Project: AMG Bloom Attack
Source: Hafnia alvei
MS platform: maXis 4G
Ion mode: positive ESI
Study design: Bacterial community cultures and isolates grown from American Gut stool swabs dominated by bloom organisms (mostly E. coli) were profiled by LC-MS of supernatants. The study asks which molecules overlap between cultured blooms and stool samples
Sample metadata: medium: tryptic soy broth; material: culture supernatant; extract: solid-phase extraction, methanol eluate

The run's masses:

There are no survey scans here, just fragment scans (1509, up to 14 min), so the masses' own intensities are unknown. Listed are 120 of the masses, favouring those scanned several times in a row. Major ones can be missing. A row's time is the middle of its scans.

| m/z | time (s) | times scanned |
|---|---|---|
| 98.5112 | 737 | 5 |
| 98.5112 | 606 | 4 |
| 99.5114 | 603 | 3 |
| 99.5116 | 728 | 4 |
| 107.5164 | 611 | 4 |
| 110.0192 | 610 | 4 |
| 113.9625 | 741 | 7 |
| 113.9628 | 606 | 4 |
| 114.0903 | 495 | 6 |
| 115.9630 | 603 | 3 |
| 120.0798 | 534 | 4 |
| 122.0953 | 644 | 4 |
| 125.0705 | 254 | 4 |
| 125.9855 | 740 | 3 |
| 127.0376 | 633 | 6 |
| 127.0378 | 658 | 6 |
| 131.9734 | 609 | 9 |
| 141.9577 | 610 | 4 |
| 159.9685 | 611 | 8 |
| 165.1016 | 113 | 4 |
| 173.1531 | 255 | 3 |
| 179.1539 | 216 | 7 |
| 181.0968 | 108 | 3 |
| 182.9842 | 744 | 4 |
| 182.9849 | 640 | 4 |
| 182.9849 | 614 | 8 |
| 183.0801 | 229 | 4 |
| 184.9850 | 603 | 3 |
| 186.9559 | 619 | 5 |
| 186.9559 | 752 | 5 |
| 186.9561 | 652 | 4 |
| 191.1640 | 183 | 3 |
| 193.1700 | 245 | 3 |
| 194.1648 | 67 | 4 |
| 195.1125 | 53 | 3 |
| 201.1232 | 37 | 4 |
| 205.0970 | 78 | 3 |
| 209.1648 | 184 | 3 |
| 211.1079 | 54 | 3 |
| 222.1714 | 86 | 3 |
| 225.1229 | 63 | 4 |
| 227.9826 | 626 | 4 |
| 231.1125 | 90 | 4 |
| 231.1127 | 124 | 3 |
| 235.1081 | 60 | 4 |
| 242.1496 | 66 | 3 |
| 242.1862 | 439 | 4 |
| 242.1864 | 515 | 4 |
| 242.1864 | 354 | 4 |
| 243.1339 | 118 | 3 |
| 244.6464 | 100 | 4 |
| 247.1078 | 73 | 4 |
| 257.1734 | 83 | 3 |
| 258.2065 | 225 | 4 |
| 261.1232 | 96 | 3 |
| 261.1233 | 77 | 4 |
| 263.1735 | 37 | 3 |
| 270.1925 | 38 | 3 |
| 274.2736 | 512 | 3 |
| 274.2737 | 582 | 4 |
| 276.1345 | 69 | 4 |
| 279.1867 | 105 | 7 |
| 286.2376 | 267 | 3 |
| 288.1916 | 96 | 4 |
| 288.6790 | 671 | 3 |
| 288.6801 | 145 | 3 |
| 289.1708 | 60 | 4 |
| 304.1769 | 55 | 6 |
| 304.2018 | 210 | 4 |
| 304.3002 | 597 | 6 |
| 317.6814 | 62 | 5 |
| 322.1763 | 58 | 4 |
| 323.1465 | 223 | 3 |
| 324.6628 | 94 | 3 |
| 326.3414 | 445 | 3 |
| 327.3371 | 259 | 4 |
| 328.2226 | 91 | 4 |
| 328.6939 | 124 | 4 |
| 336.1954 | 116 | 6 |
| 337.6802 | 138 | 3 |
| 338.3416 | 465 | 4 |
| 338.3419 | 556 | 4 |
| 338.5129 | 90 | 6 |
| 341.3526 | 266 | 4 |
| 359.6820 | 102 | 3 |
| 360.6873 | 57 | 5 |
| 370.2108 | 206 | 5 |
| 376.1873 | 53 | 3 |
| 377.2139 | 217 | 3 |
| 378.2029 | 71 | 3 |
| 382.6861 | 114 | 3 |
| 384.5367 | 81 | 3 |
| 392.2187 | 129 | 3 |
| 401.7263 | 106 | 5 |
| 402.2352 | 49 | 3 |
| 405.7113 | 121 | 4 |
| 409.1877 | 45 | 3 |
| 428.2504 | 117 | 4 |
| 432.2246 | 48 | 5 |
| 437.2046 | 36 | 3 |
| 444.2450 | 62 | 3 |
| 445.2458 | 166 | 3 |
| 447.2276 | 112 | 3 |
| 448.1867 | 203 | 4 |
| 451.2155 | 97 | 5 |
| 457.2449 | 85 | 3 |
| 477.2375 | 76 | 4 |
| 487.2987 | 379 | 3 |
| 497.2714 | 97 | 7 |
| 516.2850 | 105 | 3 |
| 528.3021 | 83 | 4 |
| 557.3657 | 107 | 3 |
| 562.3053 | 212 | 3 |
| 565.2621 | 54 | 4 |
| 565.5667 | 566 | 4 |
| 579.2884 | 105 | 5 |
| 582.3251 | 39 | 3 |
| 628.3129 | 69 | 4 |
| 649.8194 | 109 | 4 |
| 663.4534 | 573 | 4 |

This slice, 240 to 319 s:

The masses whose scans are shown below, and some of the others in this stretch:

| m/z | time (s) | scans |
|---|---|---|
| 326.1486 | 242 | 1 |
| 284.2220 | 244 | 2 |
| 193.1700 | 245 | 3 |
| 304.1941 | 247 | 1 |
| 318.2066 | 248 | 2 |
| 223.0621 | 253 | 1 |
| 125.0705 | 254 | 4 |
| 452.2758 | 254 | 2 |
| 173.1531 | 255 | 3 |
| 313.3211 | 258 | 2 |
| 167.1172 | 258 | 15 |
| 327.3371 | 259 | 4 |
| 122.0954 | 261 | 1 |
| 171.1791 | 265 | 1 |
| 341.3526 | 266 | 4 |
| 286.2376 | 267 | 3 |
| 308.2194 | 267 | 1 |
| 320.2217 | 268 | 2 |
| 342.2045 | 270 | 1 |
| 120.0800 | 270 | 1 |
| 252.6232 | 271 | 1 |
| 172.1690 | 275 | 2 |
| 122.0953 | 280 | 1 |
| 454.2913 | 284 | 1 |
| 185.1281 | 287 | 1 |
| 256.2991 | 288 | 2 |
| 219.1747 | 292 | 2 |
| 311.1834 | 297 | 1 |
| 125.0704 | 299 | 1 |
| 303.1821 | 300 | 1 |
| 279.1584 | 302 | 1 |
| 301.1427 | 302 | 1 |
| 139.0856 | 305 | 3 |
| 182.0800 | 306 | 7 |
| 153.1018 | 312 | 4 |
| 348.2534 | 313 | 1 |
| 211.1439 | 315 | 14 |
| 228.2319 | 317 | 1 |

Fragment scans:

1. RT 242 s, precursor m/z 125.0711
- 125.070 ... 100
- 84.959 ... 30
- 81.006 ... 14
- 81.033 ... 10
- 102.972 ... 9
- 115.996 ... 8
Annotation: Ion formula probably C6H9N2O+. This scan alone may not settle the call.

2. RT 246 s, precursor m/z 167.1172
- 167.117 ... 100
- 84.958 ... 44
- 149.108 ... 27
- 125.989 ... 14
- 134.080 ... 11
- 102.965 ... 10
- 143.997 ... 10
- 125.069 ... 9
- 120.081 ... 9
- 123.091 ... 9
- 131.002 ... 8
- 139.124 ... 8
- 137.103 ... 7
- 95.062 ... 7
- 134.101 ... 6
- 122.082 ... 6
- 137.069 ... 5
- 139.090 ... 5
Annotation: Ion formula probably C9H15N2O+. This scan alone may not settle the call.

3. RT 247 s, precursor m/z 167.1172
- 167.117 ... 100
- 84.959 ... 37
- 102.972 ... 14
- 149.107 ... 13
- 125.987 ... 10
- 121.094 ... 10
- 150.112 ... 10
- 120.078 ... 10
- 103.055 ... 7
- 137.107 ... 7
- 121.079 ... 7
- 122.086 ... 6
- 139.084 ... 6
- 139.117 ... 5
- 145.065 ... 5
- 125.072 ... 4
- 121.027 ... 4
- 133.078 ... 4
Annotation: Ion formula probably C9H15N2O+. This scan alone may not settle the call.

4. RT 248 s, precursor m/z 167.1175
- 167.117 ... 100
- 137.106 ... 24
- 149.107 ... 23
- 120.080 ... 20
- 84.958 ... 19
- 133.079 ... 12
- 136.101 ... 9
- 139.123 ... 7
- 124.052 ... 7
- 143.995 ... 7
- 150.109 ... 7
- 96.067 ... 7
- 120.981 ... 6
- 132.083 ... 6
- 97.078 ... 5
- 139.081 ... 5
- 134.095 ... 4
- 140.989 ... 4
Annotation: Likely formula C9H14N2O ([M+H]+, ion C9H15N2O+).

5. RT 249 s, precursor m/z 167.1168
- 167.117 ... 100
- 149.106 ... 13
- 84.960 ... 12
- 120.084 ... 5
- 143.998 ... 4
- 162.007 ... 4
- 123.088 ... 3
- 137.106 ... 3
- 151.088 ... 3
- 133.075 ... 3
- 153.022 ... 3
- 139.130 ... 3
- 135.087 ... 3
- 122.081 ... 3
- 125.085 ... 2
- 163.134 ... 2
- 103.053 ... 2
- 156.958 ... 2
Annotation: Ion formula probably C9H15N2O+. This scan alone may not settle the call.

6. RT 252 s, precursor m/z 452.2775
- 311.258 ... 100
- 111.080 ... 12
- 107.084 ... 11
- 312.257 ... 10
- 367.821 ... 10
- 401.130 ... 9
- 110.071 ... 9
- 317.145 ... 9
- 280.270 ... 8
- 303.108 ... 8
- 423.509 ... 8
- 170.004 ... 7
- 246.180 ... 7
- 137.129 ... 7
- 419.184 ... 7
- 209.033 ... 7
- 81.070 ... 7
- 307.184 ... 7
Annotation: LPE 16:1, C21H42NO7P, [M+H]+; lysophosphatidylethanolamine by its class-specific fragments.
Annotated peaks:
- 311.258 C19H35O3+
- 111.080 C7H11O+
- 107.084 C8H11+
- 81.070 C6H9+

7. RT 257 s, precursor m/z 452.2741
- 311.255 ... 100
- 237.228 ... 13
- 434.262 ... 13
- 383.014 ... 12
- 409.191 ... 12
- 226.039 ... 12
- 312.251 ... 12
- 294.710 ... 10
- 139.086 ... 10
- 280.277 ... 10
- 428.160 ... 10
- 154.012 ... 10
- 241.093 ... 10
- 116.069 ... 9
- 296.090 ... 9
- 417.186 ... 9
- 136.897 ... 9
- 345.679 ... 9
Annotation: Tentatively the lipid LPE 16:1 (C21H42NO7P, [M+H]+). This scan alone may not settle the call. Confidence 0.67.
Annotated peaks:
- 434.262 C21H41NO6P+ loss of H2O
- 312.251 C18H34NO3+
- 311.255 C19H35O3+
- 296.090 C10H19NO7P+
- 154.012 C6H4NO4+
- 116.069 C5H10NO2+

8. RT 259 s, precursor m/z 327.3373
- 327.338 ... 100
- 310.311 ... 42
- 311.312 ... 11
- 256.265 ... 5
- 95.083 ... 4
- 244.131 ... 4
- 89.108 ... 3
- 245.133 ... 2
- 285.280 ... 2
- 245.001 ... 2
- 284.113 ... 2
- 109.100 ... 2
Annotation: Likely formula C20H42N2O ([M+H]+, ion C20H43N2O+). Confidence 0.93.
Annotated peaks:
- 327.338 precursor
- 310.311 C20H40NO+ loss of NH3
- 109.100 C8H13+
- 89.108 C4H13N2+
Structure candidates for C20H42N2O [M+H]+, most likely first:
- 0.12 N-(2-aminoethyl)octadecanamide, CCCCCCCCCCCCCCCCCC(=O)NCCN
- 0.08 palmitoylputrescine, CCCCCCCCCCCCCCCC(=O)NCCCCN
- 0.04 4-amino-N-hexadecylbutanamide, CCCCCCCCCCCCCCCCNC(=O)CCCN
- 0.76 something else

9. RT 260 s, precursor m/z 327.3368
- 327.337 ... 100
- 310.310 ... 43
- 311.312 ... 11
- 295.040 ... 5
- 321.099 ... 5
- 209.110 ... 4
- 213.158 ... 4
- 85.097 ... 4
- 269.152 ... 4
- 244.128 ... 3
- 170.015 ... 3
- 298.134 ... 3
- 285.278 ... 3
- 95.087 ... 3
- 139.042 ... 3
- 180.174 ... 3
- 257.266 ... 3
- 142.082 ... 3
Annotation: Likely formula C20H42N2O ([M+H]+, ion C20H43N2O+). Confidence 0.75.
Annotated peaks:
- 327.337 precursor
- 310.310 C20H40NO+ loss of NH3
Structure candidates for C20H42N2O [M+H]+, most likely first:
- 0.15 N-(2-aminoethyl)octadecanamide, CCCCCCCCCCCCCCCCCC(=O)NCCN
- 0.05 4-amino-N-hexadecylbutanamide, CCCCCCCCCCCCCCCCNC(=O)CCCN
- 0.80 something else

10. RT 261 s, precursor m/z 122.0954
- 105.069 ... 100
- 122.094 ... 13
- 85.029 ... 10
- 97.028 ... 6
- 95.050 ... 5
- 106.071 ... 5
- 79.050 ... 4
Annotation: The ion is C8H12N+. Confidence 1.00. Likely class: Benzene and substituted derivatives.
Annotated peaks:
- 105.069 C8H9+ loss of NH3

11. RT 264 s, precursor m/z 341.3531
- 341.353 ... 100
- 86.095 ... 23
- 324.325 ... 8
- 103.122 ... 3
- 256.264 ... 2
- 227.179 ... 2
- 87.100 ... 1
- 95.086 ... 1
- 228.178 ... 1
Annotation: Likely formula C21H44N2O ([M+H]+, ion C21H45N2O+). Confidence 0.96. Likely class: Fatty Acyls.
Annotated peaks:
- 341.353 precursor
- 324.325 C21H42NO+ loss of NH3
- 256.264 C16H34NO+ loss of C5H11N
- 103.122 C5H15N2+
- 95.086 C7H11+
- 86.095 C5H12N+
Structure candidates for C21H44N2O [M+H]+, most likely first:
- 0.11 N-(5-aminopentyl)hexadecanamide, CCCCCCCCCCCCCCCC(=O)NCCCCCN (in silico)
- 0.89 something else

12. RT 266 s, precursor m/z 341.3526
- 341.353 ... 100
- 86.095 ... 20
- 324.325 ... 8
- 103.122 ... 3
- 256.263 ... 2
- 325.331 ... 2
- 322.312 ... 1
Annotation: Likely formula C21H44N2O ([M+H]+, ion C21H45N2O+). Confidence 0.97. Likely class: Fatty Acyls.
Annotated peaks:
- 341.353 precursor
- 324.325 C21H42NO+ loss of NH3
- 256.263 C16H34NO+ loss of C5H11N
- 103.122 C5H15N2+
- 86.095 C5H12N+
Structure candidates for C21H44N2O [M+H]+, most likely first:
- 0.11 N-(5-aminopentyl)hexadecanamide, CCCCCCCCCCCCCCCC(=O)NCCCCCN (in silico)
- 0.89 something else

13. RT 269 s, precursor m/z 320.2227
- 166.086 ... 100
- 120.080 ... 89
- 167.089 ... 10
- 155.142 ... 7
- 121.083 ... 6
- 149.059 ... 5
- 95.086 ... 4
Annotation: Neutral formula C19H29NO3 ([M+H]+); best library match Phe-C10:0, SMILES CCCCCCCCCC(=O)NC(Cc1ccccc1)C(=O)O.
Annotated peaks:
- 166.086 C9H12NO2+ from *NC(Cc1ccccc1)C(=O)O
- 155.142 C10H19O+ from *C(=O)CCCCCCCCC
- 149.059 C9H9O2+ from *C(Cc1ccccc1)C(=O)O
- 120.080 C8H10N+ phenylalanine immonium
- 95.086 C7H11+

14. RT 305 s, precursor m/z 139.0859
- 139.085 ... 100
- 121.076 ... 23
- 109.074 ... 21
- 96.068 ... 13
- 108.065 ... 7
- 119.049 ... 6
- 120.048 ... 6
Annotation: Likely formula C7H10N2O ([M+H]+, ion C7H11N2O+). Confidence 0.90.
Annotated peaks:
- 139.085 precursor
- 121.076 C7H9N2+ loss of H2O
- 109.074 C6H9N2+ loss of CH2O
Structure candidates for C7H10N2O [M+H]+, most likely first:
- 0.23 2-(3-methylpyrazin-2-yl)ethanol, Cc1nccnc1CCO
- 0.21 2-(6-methylpyrazin-2-yl)ethanol, Cc1cncc(CCO)n1
- 0.05 2-(5-methylpyrazin-2-yl)ethanol, Cc1cnc(CCO)cn1
- 0.03 3-(2-methyl-1H-imidazol-5-yl)prop-2-en-1-ol, Cc1ncc(C=CCO)[nH]1
- 0.48 something else

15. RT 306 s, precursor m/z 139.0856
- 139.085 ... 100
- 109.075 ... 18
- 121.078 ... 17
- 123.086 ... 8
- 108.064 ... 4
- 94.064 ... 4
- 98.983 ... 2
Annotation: The ion is C7H11N2O+. This scan alone may not settle the call.

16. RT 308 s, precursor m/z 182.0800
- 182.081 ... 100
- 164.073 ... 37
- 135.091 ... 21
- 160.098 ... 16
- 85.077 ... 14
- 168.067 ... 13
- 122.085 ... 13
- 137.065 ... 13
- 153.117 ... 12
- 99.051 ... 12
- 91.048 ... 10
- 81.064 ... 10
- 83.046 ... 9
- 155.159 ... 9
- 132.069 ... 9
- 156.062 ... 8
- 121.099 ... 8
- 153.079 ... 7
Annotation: Ion formula probably C9H12NO3+. This scan alone may not settle the call.

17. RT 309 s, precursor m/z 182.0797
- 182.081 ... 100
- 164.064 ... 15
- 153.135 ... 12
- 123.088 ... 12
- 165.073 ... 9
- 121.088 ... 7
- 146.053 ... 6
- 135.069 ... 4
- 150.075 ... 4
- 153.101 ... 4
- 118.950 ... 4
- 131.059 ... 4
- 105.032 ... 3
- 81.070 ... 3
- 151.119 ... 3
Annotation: Ion formula probably C9H12NO3+. This scan alone may not settle the call.

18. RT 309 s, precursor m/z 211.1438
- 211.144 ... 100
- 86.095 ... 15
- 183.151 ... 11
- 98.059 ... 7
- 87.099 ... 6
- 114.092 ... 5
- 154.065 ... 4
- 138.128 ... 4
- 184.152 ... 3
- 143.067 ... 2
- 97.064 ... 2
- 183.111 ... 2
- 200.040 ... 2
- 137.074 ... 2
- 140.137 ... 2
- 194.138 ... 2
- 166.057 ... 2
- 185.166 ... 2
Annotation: Tentatively Cyclo(proline-leucine), CC(C)CC1NC(=O)C2CCCN2C1=O or a related isomer (C11H18N2O2, [M+H]+).

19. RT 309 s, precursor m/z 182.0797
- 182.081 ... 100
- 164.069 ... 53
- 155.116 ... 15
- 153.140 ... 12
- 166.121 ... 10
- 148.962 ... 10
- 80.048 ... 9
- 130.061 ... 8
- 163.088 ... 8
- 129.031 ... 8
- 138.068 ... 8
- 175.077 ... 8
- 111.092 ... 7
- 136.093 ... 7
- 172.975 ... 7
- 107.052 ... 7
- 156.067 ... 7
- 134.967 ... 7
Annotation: Ion formula probably C9H12NO3+. This scan alone may not settle the call.

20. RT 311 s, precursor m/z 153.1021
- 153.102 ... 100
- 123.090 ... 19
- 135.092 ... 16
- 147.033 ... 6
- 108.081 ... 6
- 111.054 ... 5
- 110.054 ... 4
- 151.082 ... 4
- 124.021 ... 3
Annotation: Likely formula C8H12N2O ([M+H]+, ion C8H13N2O+). Confidence 0.89.
Annotated peaks:
- 153.102 precursor
- 135.092 C8H11N2+ loss of H2O
- 123.090 C7H11N2+ loss of CH2O
- 111.054 C5H7N2O+ loss of C3H6
- 108.081 C7H10N+ loss of CH3NO
Structure candidates, most likely first:
- 0.11 1-(3-propan-2-yl-1H-pyrazol-5-yl)ethane-1,2-diol, CC(C)c1cc(C(O)CO)[nH]n1 as [M+H-H2O]+
- 0.08 [6-(dimethylamino)-3-pyridinyl]methanol, CN(C)c1ccc(CO)cn1 as [M+H]+
- 0.05 CCc1cnc(CCO)cn1 as [M+H]+ (in silico)
- 0.03 Cc1cnc(CCO)c(C)n1 as [M+H]+ (in silico)
- 0.73 something else

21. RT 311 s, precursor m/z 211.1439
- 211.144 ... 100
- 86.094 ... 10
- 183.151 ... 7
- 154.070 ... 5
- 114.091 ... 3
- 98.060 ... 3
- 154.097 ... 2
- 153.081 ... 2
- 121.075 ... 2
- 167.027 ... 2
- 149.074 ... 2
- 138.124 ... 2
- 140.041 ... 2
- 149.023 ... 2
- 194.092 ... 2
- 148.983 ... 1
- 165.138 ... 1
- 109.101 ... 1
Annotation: Tentatively Cyclo(proline-leucine), CC(C)CC1NC(=O)C2CCCN2C1=O or a related isomer (C11H18N2O2, [M+H]+).

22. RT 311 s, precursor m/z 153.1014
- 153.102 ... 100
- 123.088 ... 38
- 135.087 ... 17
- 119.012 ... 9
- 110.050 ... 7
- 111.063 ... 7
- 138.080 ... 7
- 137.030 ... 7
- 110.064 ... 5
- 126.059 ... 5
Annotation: The ion is C8H13N2O+. This scan alone may not settle the call.

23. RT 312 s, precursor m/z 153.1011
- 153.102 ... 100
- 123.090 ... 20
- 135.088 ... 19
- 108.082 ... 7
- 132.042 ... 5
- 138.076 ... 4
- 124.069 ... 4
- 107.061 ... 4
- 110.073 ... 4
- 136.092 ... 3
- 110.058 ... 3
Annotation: The ion is C8H13N2O+. This scan alone may not settle the call.

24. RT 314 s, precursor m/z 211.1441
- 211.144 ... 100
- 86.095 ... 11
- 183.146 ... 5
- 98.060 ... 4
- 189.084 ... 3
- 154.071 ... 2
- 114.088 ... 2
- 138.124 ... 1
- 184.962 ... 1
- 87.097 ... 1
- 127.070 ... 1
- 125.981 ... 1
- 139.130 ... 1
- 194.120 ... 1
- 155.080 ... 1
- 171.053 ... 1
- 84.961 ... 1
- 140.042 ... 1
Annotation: Tentatively Cyclo(proline-leucine), CC(C)CC1NC(=O)C2CCCN2C1=O or a related isomer (C11H18N2O2, [M+H]+). Confidence 0.57. Likely class: Carboxylic acids and derivatives.
Annotated peaks:
- 211.144 precursor
- 155.080 C7H11N2O2+ loss of C4H8
- 98.060 C5H8NO+
- 86.095 C5H12N+

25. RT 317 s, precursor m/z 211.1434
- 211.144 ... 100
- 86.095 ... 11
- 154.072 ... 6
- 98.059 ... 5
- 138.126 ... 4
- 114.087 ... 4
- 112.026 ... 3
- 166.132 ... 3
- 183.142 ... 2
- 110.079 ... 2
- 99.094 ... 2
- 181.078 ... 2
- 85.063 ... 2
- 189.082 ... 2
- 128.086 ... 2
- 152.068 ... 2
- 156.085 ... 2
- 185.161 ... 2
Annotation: Tentatively Cyclo(proline-leucine), CC(C)CC1NC(=O)C2CCCN2C1=O or a related isomer (C11H18N2O2, [M+H]+).

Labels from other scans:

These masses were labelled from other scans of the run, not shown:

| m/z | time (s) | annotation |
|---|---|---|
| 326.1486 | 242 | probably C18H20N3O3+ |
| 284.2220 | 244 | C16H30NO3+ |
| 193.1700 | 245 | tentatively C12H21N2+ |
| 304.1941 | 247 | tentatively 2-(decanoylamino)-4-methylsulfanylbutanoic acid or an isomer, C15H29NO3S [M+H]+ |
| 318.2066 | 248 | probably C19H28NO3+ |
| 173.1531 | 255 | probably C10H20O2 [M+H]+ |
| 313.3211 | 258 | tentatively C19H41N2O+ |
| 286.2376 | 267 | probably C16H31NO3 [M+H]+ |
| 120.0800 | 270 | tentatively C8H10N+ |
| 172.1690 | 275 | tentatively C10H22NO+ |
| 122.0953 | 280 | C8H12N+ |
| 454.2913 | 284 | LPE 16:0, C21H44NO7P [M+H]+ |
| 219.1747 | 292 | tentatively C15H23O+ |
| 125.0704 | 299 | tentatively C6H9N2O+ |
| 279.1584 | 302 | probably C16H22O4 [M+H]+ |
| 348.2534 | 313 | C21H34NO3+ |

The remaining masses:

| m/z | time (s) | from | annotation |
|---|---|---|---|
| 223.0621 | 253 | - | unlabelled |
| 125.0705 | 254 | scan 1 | tentatively C6H9N2O+ |
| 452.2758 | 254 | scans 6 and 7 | LPE 16:1, C21H42NO7P [M+H]+ |
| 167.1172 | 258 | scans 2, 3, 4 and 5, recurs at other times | probably C9H14N2O [M+H]+ (perhaps background, or a peak's tail) |
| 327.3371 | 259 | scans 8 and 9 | probably C20H42N2O [M+H]+ |
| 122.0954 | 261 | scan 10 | C8H12N+ |
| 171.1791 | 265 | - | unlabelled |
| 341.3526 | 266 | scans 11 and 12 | probably C21H44N2O [M+H]+ |
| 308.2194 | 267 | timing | probably [M+Na]+ of the molecule that gives 286.2376 (C16H31NO3) |
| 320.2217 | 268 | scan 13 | putatively Phe-C10:0, C19H29NO3 [M+H]+ |
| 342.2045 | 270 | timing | probably [M+Na]+ of the molecule that gives 320.2217 (putatively Phe-C10:0) |
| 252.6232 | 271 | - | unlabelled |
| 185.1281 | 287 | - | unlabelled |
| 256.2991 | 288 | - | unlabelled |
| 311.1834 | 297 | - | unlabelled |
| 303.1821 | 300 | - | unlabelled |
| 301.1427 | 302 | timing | probably [M+Na]+ of the molecule that gives 279.1584 (C16H22O4) |
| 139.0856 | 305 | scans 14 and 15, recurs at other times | probably C7H10N2O [M+H]+ (perhaps background, or a peak's tail) |
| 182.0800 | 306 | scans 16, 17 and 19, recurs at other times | tentatively C9H12NO3+ (perhaps background, or a peak's tail) |
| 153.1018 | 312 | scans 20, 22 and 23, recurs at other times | probably C8H12N2O [M+H]+ (perhaps background, or a peak's tail) |
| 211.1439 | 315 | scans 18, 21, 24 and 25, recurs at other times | tentatively Cyclo(proline-leucine) or an isomer, C11H18N2O2 [M+H]+ (perhaps background, or a peak's tail) |
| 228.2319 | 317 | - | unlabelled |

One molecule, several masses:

- At 267 s, 2 masses probably come from one molecule, C16H31NO3: 286.2376 [M+H]+ and 308.2194 [M+Na]+.
- At 268 s, 2 masses probably come from one molecule, putatively Phe-C10:0 (C19H29NO3): 320.2217 [M+H]+ and 342.2045 [M+Na]+.
- At 302 s, 2 masses probably come from one molecule, C16H22O4: 279.1584 [M+H]+ and 301.1427 [M+Na]+.